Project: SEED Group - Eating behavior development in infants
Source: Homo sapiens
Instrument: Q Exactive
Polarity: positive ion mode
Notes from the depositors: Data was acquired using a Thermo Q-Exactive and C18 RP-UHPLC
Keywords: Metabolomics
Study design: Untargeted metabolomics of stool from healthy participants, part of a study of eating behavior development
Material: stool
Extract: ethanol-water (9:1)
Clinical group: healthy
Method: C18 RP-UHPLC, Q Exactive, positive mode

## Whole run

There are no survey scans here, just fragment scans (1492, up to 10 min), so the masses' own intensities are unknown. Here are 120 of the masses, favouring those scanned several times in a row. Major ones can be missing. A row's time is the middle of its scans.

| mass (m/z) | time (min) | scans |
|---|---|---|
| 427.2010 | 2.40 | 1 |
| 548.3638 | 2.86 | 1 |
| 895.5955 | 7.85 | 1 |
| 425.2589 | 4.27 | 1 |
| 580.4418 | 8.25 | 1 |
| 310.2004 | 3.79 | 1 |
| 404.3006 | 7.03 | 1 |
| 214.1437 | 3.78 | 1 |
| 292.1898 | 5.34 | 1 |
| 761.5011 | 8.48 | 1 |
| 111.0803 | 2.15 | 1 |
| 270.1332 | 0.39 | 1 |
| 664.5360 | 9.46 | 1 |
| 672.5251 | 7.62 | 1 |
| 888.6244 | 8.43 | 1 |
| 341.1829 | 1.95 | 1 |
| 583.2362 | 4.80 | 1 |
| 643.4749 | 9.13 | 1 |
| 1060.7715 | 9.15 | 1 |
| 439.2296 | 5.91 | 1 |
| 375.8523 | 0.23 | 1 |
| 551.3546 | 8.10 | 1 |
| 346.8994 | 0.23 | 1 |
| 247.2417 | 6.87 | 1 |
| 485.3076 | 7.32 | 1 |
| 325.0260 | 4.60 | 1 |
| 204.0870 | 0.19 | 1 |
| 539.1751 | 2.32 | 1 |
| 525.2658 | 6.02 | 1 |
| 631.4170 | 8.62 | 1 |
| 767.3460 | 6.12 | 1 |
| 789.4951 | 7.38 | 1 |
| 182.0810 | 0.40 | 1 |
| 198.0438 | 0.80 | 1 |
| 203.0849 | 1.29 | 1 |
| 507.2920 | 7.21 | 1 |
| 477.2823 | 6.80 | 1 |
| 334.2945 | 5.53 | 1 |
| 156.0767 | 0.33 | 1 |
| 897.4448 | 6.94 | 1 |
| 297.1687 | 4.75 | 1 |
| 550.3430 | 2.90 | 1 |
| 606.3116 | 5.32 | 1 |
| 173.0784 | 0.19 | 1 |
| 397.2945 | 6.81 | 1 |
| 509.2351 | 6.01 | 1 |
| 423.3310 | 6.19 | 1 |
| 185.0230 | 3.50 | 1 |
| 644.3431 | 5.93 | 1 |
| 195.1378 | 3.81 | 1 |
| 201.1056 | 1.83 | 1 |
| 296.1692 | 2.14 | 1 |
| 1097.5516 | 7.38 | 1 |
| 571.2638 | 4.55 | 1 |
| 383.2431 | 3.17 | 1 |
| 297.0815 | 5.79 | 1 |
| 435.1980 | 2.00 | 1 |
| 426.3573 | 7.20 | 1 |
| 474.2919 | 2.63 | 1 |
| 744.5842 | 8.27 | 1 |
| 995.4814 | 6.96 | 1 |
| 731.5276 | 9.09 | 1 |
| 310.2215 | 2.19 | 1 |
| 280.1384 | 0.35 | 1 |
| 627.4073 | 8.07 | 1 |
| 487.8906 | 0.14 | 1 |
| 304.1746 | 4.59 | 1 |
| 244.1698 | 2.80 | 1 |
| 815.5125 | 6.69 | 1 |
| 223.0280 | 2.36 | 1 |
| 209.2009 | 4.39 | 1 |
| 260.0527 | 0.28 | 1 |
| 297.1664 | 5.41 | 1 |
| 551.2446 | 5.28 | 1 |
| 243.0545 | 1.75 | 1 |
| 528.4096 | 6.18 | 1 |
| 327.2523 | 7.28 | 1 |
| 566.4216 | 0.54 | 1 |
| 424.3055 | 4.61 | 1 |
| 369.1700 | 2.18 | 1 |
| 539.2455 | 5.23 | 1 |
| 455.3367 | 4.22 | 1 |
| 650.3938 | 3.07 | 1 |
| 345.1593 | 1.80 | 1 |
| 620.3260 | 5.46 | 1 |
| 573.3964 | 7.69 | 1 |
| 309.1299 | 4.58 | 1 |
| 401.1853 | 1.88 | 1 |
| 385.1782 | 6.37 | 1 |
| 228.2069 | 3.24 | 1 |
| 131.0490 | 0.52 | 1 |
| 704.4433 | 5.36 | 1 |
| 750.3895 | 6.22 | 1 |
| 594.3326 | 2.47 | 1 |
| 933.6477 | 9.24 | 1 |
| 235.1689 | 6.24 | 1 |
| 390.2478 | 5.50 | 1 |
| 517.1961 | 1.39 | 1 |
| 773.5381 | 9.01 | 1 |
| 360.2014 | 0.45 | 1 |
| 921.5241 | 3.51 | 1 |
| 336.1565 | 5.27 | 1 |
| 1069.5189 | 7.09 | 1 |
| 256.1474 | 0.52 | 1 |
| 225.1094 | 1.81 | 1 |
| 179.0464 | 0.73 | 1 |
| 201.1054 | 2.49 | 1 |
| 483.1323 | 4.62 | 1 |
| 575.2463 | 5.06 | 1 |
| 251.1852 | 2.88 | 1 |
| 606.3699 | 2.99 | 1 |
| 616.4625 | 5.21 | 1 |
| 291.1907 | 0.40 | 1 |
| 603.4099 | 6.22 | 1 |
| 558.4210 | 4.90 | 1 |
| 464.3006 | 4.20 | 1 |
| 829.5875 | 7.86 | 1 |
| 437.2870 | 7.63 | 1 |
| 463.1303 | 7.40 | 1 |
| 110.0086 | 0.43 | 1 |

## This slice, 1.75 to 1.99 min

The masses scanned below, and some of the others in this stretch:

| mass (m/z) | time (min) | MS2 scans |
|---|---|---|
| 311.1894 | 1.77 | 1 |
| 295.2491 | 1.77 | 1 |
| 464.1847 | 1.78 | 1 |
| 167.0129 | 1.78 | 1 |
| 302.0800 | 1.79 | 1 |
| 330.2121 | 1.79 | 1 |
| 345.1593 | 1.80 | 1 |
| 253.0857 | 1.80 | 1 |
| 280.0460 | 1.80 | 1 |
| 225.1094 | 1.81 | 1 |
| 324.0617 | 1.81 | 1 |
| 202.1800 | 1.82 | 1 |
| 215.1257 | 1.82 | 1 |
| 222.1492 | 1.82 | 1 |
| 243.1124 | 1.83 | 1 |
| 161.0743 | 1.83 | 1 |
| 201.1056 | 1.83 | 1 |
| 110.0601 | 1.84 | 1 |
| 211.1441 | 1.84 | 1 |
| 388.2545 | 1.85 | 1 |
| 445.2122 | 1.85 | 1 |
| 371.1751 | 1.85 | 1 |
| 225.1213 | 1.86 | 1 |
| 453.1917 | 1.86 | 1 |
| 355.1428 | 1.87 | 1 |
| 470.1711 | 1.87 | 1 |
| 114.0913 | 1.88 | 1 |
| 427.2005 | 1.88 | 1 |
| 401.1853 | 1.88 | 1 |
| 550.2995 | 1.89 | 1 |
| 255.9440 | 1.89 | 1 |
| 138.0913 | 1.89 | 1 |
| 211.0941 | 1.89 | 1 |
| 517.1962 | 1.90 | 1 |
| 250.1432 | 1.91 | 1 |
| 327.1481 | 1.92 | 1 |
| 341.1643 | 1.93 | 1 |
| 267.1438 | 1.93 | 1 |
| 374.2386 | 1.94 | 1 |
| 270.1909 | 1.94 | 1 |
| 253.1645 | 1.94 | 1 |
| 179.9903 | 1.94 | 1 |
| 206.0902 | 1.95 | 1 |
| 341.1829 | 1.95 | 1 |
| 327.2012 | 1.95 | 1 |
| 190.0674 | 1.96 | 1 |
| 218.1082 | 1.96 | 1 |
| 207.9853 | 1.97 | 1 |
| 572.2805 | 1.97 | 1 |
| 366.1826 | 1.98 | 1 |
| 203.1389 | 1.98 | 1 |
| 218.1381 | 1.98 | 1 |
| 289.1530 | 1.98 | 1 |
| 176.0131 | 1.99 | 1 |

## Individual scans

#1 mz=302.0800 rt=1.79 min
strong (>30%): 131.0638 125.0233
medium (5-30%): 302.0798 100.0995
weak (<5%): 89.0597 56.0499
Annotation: Likely CNC(=C[N+](=O)[O-])NCCSCc1ccc(C(=O)O)o1 (C11H15N3O5S, [M+H]+). Likely class: Furans.
Candidates for C11H15N3O5S [M+H]+, with the chance of each: CNC(=C[N+](=O)[O-])NCCSCc1ccc(C(=O)O)o1 (75%); other (25%)
Annotated peaks: 302.0798 C11H16N3O5S+ precursor; 131.0638 C5H11N2S+ (C6H5NO5 lost); 125.0233 C6H5O3+ (C5H11N3O2S lost); 89.0597 C4H9O2+; 56.0499 C3H6N+

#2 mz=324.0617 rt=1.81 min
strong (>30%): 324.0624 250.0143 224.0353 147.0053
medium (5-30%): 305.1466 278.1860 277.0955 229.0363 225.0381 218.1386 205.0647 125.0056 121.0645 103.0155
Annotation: Appears at about the same time as scan 1, and together they fit one molecule, C11H15N3O5S, as [M+H]+ there and [M+Na]+ here. [M+Na]+ of C11H15N3O5S; best candidate, uncertain: CNC(=C[N+](=O)[O-])NCCSCc1ccc(C(=O)O)o1. Likely class: Furans. This ion alone may not settle the call.
Annotated peaks: 324.0624 C11H15N3NaO5S+ precursor; 250.0143 C9H9NNaO4S+ (C2H6N2O lost); 224.0353 C8H11NNaO3S+ (C3H4N2O2 lost); 205.0647 C7H13N2O3S+ (C4H2NNaO2 lost); 147.0053 C6H4NaO3+ (C5H11N3O2S lost); 125.0056 C6H5OS+ (C5H10N3NaO4 lost); 121.0645 C8H9O+; 103.0155 C5H4NaO+

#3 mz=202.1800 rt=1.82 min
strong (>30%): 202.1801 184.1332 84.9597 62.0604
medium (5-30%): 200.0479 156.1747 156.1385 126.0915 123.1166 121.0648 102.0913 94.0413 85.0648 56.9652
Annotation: Likely formula C11H23NO2 ([M+H]+, ion C11H24NO2+).

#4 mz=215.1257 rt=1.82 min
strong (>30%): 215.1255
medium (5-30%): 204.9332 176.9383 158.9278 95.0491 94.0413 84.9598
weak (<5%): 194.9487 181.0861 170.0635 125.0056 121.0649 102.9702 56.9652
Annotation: Reads as inorganic or metal-containing ion.

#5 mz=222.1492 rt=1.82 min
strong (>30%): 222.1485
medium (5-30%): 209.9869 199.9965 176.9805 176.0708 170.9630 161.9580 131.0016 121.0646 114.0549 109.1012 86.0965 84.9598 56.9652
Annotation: Tentative composition C13H20NO2+. A better scan would help confirm this. Some main peaks are unassigned, so the spectrum may be mixed.

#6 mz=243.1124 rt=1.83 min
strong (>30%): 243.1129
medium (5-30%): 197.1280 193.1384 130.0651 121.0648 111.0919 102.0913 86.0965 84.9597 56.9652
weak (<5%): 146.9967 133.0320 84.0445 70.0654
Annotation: Low-mass fragments fit 130.0651 C9H8N+, 121.0648 C8H9O+, 111.0919 C6H11N2+, 102.0913 C5H12NO+, 86.0965 C5H12N+, 84.0445 C4H6NO+, 70.0654 C4H8N+. Commonly read as 130.0651 (indole methylene), 86.0965 (leucine or isoleucine immonium), 84.0445 (glutamate or glutamine fragment), though other structures fit.

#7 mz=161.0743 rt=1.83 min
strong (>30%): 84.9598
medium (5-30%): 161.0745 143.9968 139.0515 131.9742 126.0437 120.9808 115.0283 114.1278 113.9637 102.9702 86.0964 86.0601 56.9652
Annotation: Low-mass fragments fit 86.0964 C5H12N+, 86.0601 C4H8NO+.

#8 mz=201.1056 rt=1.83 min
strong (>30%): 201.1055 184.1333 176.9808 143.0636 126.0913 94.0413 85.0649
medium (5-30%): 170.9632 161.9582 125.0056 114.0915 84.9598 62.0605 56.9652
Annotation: Low-mass fragments fit 126.0913 C7H12NO+, 114.0915 C6H12NO+, 85.0649 C5H9O+, 62.0605 C2H8NO+.

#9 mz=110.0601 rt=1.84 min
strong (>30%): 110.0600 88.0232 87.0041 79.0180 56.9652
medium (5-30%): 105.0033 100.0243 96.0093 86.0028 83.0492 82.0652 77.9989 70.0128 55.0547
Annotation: Composition C6H8NO+; not identified further. May be an in-source fragment. Some main peaks are unassigned, so the spectrum may be mixed.

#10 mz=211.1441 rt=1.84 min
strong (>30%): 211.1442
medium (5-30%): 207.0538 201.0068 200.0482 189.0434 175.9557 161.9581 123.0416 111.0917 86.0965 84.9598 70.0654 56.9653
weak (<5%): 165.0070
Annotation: Likely formula C11H15NO2 ([M+NH4]+, ion C11H19N2O2+).

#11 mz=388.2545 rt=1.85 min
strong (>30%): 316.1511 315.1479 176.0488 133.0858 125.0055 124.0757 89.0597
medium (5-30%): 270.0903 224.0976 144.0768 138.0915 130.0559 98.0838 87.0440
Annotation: Tentative composition C16H38NO9+. A better scan would help confirm this. Some main peaks are unassigned, so the spectrum may be mixed.

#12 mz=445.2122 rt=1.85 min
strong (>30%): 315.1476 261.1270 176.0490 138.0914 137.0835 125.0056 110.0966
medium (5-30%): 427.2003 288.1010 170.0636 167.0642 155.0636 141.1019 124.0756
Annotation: Low-mass fragments fit 141.1019 C7H13N2O+, 138.0914 C8H12NO+, 124.0756 C7H10NO+, 110.0966 C7H12N+.

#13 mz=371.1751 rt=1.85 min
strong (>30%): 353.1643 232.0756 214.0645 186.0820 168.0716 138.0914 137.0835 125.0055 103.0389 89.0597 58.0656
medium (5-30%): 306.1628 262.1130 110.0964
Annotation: Likely formula C16H26N4O4S ([M+H]+, ion C16H27N4O4S+). Likely class: Organonitrogen compounds. A better scan would help confirm this.
Annotated peaks: 353.1643 C16H25N4O3S+ (H2O lost); 262.1130 C14H18N2OS+•; 232.0756 C8H14N3O3S+ (C8H13NO lost); 214.0645 C8H12N3O2S+ (C8H15NO2 lost); 168.0716 C8H12N2S+•; 138.0914 C8H12NO+; 137.0835 C8H11NO+•; 125.0055 C6H5OS+; 110.0964 C7H12N+; 103.0389 C4H7O3+; 58.0656 C3H8N+

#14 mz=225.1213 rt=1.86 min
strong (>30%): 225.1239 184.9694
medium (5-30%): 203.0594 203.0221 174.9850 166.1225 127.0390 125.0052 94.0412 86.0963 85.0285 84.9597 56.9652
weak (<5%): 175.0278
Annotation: Low-mass fragments fit 166.1225 C10H16NO+, 86.0963 C5H12N+, 85.0285 C4H5O2+.

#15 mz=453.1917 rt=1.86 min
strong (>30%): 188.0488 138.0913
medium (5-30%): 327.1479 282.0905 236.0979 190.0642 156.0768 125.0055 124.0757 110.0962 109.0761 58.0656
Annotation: Ranked ion formulas (unconfirmed): C19H29N6O5S+ 0.11. Low-mass fragments fit 156.0768 C6H10N3O2+, 138.0913 C8H12NO+, 124.0757 C7H10NO+, 110.0962 C7H12N+, 109.0761 C6H9N2+, 58.0656 C3H8N+.

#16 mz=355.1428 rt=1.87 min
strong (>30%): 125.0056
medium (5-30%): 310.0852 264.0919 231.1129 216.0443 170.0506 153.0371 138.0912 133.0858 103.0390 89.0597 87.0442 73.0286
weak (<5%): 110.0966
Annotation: Ranked ion formulas (unconfirmed): C15H23N4O4S+ 0.13. Mass differences fit C2H7N to 310.0852. Low-mass fragments fit 138.0912 C8H12NO+, 103.0390 C4H7O3+, 89.0597 C4H9O2+, 87.0442 C4H7O2+, 73.0286 C3H5O2+. Commonly read as 89.0597 (polyethylene glycol unit), though other structures fit.

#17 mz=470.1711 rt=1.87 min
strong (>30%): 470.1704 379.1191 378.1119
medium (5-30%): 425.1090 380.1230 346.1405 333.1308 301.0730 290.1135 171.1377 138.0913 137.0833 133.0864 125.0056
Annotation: Ranked ion formulas (unconfirmed): C27H24N3O5+ 0.43. Low-mass fragments fit 171.1377 C10H19O2+, 138.0913 C8H12NO+.

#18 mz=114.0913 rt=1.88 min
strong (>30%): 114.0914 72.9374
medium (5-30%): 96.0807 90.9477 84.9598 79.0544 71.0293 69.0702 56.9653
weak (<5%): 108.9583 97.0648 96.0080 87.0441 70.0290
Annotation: Composition C6H12NO+; not identified further.

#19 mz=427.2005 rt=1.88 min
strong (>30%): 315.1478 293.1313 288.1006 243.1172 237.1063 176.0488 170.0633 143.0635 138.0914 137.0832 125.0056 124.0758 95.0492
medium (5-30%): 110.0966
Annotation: Ranked ion formulas (unconfirmed): C19H31N4O5S+ 0.20. Low-mass fragments fit 138.0914 C8H12NO+, 124.0758 C7H10NO+, 110.0966 C7H12N+, 95.0492 C6H7O+.

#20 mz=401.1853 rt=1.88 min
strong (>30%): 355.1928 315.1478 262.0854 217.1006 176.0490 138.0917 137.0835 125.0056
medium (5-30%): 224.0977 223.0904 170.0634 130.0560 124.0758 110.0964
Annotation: Tentative composition C17H29N4O5S+. This ion alone may not settle the call.
Annotated peaks: 315.1478 C13H23N4O3S+ (C4H6O2 lost); 262.0854 C9H16N3O4S+ (C8H13NO lost); 224.0977 C11H16N2OS+•; 223.0904 C11H15N2OS+ (C6H14N2O4 lost); 170.0634 C8H12NOS+; 138.0917 C8H12NO+; 137.0835 C8H11NO+•; 125.0056 C6H5OS+; 124.0758 C7H10NO+; 110.0964 C7H12N+

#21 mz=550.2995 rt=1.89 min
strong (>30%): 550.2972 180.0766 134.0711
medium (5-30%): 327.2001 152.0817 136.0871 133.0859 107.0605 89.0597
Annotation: Low-mass fragments fit 152.0817 C7H10N3O+, 136.0871 C7H10N3+, 134.0711 C7H8N3+, 107.0605 C6H7N2+, 89.0597 C4H9O2+. Commonly read as 89.0597 (polyethylene glycol unit), though other structures fit.

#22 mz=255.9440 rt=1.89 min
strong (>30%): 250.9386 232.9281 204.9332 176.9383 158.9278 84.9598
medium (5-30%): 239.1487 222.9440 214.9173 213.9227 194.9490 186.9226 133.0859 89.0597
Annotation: Reads as inorganic or metal-containing ion.

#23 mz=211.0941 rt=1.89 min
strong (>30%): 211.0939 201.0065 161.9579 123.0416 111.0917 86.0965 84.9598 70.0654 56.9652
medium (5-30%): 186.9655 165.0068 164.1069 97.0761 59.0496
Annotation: Low-mass fragments fit 70.0654 C4H8N+, 59.0496 C3H7O+. Commonly read as 70.0654 (proline immonium), though other structures fit.

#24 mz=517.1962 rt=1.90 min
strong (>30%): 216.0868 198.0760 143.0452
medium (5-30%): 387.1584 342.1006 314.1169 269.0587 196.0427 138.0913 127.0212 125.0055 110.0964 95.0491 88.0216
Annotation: Ranked ion formulas (unconfirmed): C21H33N4O9S+ 0.23. Mass differences fit C8H13NO5 to 314.1169. Low-mass fragments fit 143.0452 C5H7N2O3+, 138.0913 C8H12NO+, 110.0964 C7H12N+, 95.0491 C6H7O+.

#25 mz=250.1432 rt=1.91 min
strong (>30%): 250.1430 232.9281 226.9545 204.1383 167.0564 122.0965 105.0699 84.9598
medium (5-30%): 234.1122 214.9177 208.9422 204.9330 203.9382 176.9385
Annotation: Tentative composition C14H20NO3+.

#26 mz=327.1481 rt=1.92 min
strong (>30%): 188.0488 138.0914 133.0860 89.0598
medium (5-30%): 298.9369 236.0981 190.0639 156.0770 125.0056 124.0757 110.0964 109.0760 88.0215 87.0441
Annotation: Likely formula C14H22N4O3S ([M+H]+, ion C14H23N4O3S+). Likely class: Organonitrogen compounds.
Annotated peaks: 236.0981 C12H16N2OS+•; 190.0639 C6H12N3O2S+ (C8H11NO lost); 188.0488 C6H10N3O2S+ (C8H13NO lost); 156.0770 C6H10N3O2+ (C8H13NOS lost); 138.0914 C8H12NO+ (C6H11N3O2S lost); 125.0056 C6H5OS+; 124.0757 C7H10NO+; 110.0964 C7H12N+; 109.0760 C6H9N2+; 88.0215 C3H6NS+; 87.0441 C4H7O2+

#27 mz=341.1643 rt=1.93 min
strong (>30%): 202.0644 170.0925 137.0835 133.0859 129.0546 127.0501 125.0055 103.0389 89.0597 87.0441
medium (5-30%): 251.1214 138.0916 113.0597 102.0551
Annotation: Likely formula C15H24N4O3S ([M+H]+, ion C15H25N4O3S+). Likely class: Organonitrogen compounds.
Annotated peaks: 251.1214 C13H19N2OS+ (C2H6N2O2 lost); 202.0644 C7H12N3O2S+ (C8H13NO lost); 170.0925 C7H12N3O2+ (C8H13NOS lost); 138.0916 C8H12NO+; 137.0835 C8H11NO+•; 129.0546 C6H9O3+; 127.0501 C5H7N2O2+; 125.0055 C6H5OS+; 113.0597 C6H9O2+; 103.0389 C4H7O3+; 102.0551 C4H8NO2+; 87.0441 C4H7O2+

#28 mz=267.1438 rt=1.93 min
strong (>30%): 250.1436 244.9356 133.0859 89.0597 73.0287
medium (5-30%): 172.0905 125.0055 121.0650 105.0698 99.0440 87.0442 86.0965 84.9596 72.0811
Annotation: Low-mass fragments fit 89.0597 C4H9O2+, 87.0442 C4H7O2+, 86.0965 C5H12N+, 73.0287 C3H5O2+, 72.0811 C4H10N+. Commonly read as 89.0597 (polyethylene glycol unit), 86.0965 (leucine or isoleucine immonium), though other structures fit.

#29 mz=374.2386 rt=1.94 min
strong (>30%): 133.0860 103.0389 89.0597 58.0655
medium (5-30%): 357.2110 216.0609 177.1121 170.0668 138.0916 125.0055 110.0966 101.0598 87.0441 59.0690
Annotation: Composition C15H36NO9+; not identified further. Likely class: Glycerolipids. A better scan would help confirm this.
Annotated peaks: 357.2110 C15H33O9+ (NH3 lost); 177.1121 C8H17O4+; 170.0668 C4H12NO6+; 103.0389 C4H7O3+; 101.0598 C5H9O2+; 89.0597 C4H9O2+; 87.0441 C4H7O2+

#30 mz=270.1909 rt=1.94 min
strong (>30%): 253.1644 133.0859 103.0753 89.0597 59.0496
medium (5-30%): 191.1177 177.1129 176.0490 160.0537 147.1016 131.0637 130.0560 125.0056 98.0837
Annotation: Likely 2,5,8,11,14-Pentaoxahexadecan-16-ol, COCCOCCOCCOCCOCCO (C11H24O6, [M+NH4]+). Likely class: Organooxygen compounds.
Candidates for C11H24O6 [M+NH4]+, with the chance of each: 2,5,8,11,14-Pentaoxahexadecan-16-ol, COCCOCCOCCOCCOCCO (88%); other (12%)
Annotated peaks: 253.1644 C11H25O6+ (NH3 lost); 177.1129 C8H17O4+; 147.1016 C7H15O3+; 103.0753 C5H11O2+; 89.0597 C4H9O2+; 59.0496 C3H7O+

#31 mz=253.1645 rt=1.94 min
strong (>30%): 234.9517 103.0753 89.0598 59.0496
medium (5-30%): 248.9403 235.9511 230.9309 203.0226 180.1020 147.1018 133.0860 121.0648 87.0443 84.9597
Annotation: Appears at about the same time as scan 30, and the two masses fit one molecule, C11H24O6, as [M+NH4]+ there and [M+H]+ here. The ion is then C11H25O6+.
Annotated peaks: 147.1018 C7H15O3+ (C4H10O3 lost); 121.0648 C8H9O+; 103.0753 C5H11O2+ (C6H14O4 lost); 89.0598 C4H9O2+ (C7H16O4 lost); 87.0443 C4H7O2+; 59.0496 C3H7O+ (C8H18O5 lost)

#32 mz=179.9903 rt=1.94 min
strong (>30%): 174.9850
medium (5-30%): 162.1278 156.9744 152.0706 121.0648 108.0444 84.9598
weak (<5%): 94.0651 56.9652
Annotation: Unassigned.

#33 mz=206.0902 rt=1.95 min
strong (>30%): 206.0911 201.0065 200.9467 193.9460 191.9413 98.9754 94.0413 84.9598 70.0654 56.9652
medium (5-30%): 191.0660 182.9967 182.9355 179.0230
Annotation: Low-mass fragments fit 70.0654 C4H8N+. Commonly read as 70.0654 (proline immonium), though other structures fit.

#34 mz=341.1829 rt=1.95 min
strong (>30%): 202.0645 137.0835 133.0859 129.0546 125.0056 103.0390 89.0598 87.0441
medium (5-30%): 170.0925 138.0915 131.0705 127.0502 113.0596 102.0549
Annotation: Tentative composition C18H26N2NaO3+. This ion alone may not settle the call.
Annotated peaks: 138.0915 C8H12NO+; 137.0835 C8H11NO+•; 131.0705 C6H11O3+; 129.0546 C6H9O3+; 127.0502 C5H7N2O2+; 113.0596 C6H9O2+; 103.0390 C4H7O3+; 102.0549 C4H8NO2+; 87.0441 C4H7O2+

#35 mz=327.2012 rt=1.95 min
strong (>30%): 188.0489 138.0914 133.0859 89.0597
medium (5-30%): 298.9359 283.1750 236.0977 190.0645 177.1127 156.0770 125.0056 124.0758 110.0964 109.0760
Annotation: heptaethylene glycol, OCCOCCOCCOCCOCCOCCOCCO; C14H30O8, [M+H]+. No standard was run. Some main peaks are unassigned, so the spectrum may be mixed.

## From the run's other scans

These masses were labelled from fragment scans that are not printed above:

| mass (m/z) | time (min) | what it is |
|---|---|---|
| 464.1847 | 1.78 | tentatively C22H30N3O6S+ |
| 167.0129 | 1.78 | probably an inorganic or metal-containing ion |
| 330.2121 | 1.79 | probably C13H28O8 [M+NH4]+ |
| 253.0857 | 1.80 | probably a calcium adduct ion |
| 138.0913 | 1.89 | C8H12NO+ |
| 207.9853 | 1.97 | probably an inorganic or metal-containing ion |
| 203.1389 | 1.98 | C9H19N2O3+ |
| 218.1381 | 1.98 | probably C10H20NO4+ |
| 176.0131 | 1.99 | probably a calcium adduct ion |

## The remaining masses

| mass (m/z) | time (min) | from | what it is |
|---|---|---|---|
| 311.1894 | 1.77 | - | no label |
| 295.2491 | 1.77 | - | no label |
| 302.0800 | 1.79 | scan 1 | likely CNC(=C[N+](=O)[O-])NCCSCc1ccc(C(=O)O)o1, C11H15N3O5S [M+H]+ |
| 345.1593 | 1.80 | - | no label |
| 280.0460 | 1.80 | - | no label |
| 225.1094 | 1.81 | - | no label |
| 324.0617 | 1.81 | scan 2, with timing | probably [M+Na]+ of the molecule that gives 302.0800 (likely CNC(=C[N+](=O)[O-])NCCSCc1ccc(C(=O)O)o1) |
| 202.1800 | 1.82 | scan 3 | probably C11H23NO2 [M+H]+ |
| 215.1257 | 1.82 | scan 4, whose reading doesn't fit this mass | no label |
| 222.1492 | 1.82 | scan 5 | tentatively C13H20NO2+ (the spectrum may be mixed) |
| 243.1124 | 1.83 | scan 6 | no label |
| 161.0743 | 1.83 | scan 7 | no label |
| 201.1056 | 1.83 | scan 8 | no label |
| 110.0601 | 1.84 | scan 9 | probably C6H8NO+ (the spectrum may be mixed) |
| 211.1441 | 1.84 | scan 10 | probably C11H15NO2 [M+NH4]+ |
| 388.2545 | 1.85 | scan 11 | tentatively C16H38NO9+ (the spectrum may be mixed) |
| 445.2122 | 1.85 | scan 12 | no label |
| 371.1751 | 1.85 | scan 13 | probably C16H26N4O4S [M+H]+ |
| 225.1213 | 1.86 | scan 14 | no label |
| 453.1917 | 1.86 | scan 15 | no label |
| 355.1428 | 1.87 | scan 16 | no label |
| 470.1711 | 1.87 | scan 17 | no label |
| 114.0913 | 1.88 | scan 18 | probably C6H12NO+ |
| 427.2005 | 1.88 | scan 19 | no label |
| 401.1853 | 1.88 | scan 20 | tentatively C17H29N4O5S+ |
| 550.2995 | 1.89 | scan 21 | no label |
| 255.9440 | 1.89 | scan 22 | probably an inorganic or metal-containing ion |
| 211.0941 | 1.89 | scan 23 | no label |
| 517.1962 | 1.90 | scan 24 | no label |
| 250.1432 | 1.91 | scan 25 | tentatively C14H20NO3+ |
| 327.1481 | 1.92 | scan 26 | probably C14H22N4O3S [M+H]+ |
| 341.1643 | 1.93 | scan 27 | probably C15H24N4O3S [M+H]+ |
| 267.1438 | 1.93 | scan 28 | no label |
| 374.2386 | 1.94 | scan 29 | probably C15H36NO9+ |
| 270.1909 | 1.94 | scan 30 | likely 2,5,8,11,14-Pentaoxahexadecan-16-ol, C11H24O6 [M+NH4]+, usually a lab contaminant |
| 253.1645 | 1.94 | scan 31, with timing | probably [M+H]+ of the molecule that gives 270.1909 (likely 2,5,8,11,14-Pentaoxahexadecan-16-ol), usually a lab contaminant |
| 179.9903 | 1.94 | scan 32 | no label |
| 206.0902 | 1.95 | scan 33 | no label |
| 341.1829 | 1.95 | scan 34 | tentatively C18H26N2NaO3+ |
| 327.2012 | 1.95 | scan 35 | likely heptaethylene glycol, C14H30O8 [M+H]+ (the spectrum may be mixed), usually a lab contaminant |
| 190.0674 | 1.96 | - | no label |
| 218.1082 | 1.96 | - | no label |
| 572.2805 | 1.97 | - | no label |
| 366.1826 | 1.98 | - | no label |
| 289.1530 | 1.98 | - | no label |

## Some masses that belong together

- At 1.79 min, 2 masses probably come from one molecule, likely CNC(=C[N+](=O)[O-])NCCSCc1ccc(C(=O)O)o1 (C11H15N3O5S): 302.0800 [M+H]+ and 324.0617 [M+Na]+.
- At 1.94 min, 2 masses probably come from one molecule, likely 2,5,8,11,14-Pentaoxahexadecan-16-ol (C11H24O6), usually a lab contaminant: 270.1909 [M+NH4]+ and 253.1645 [M+H]+.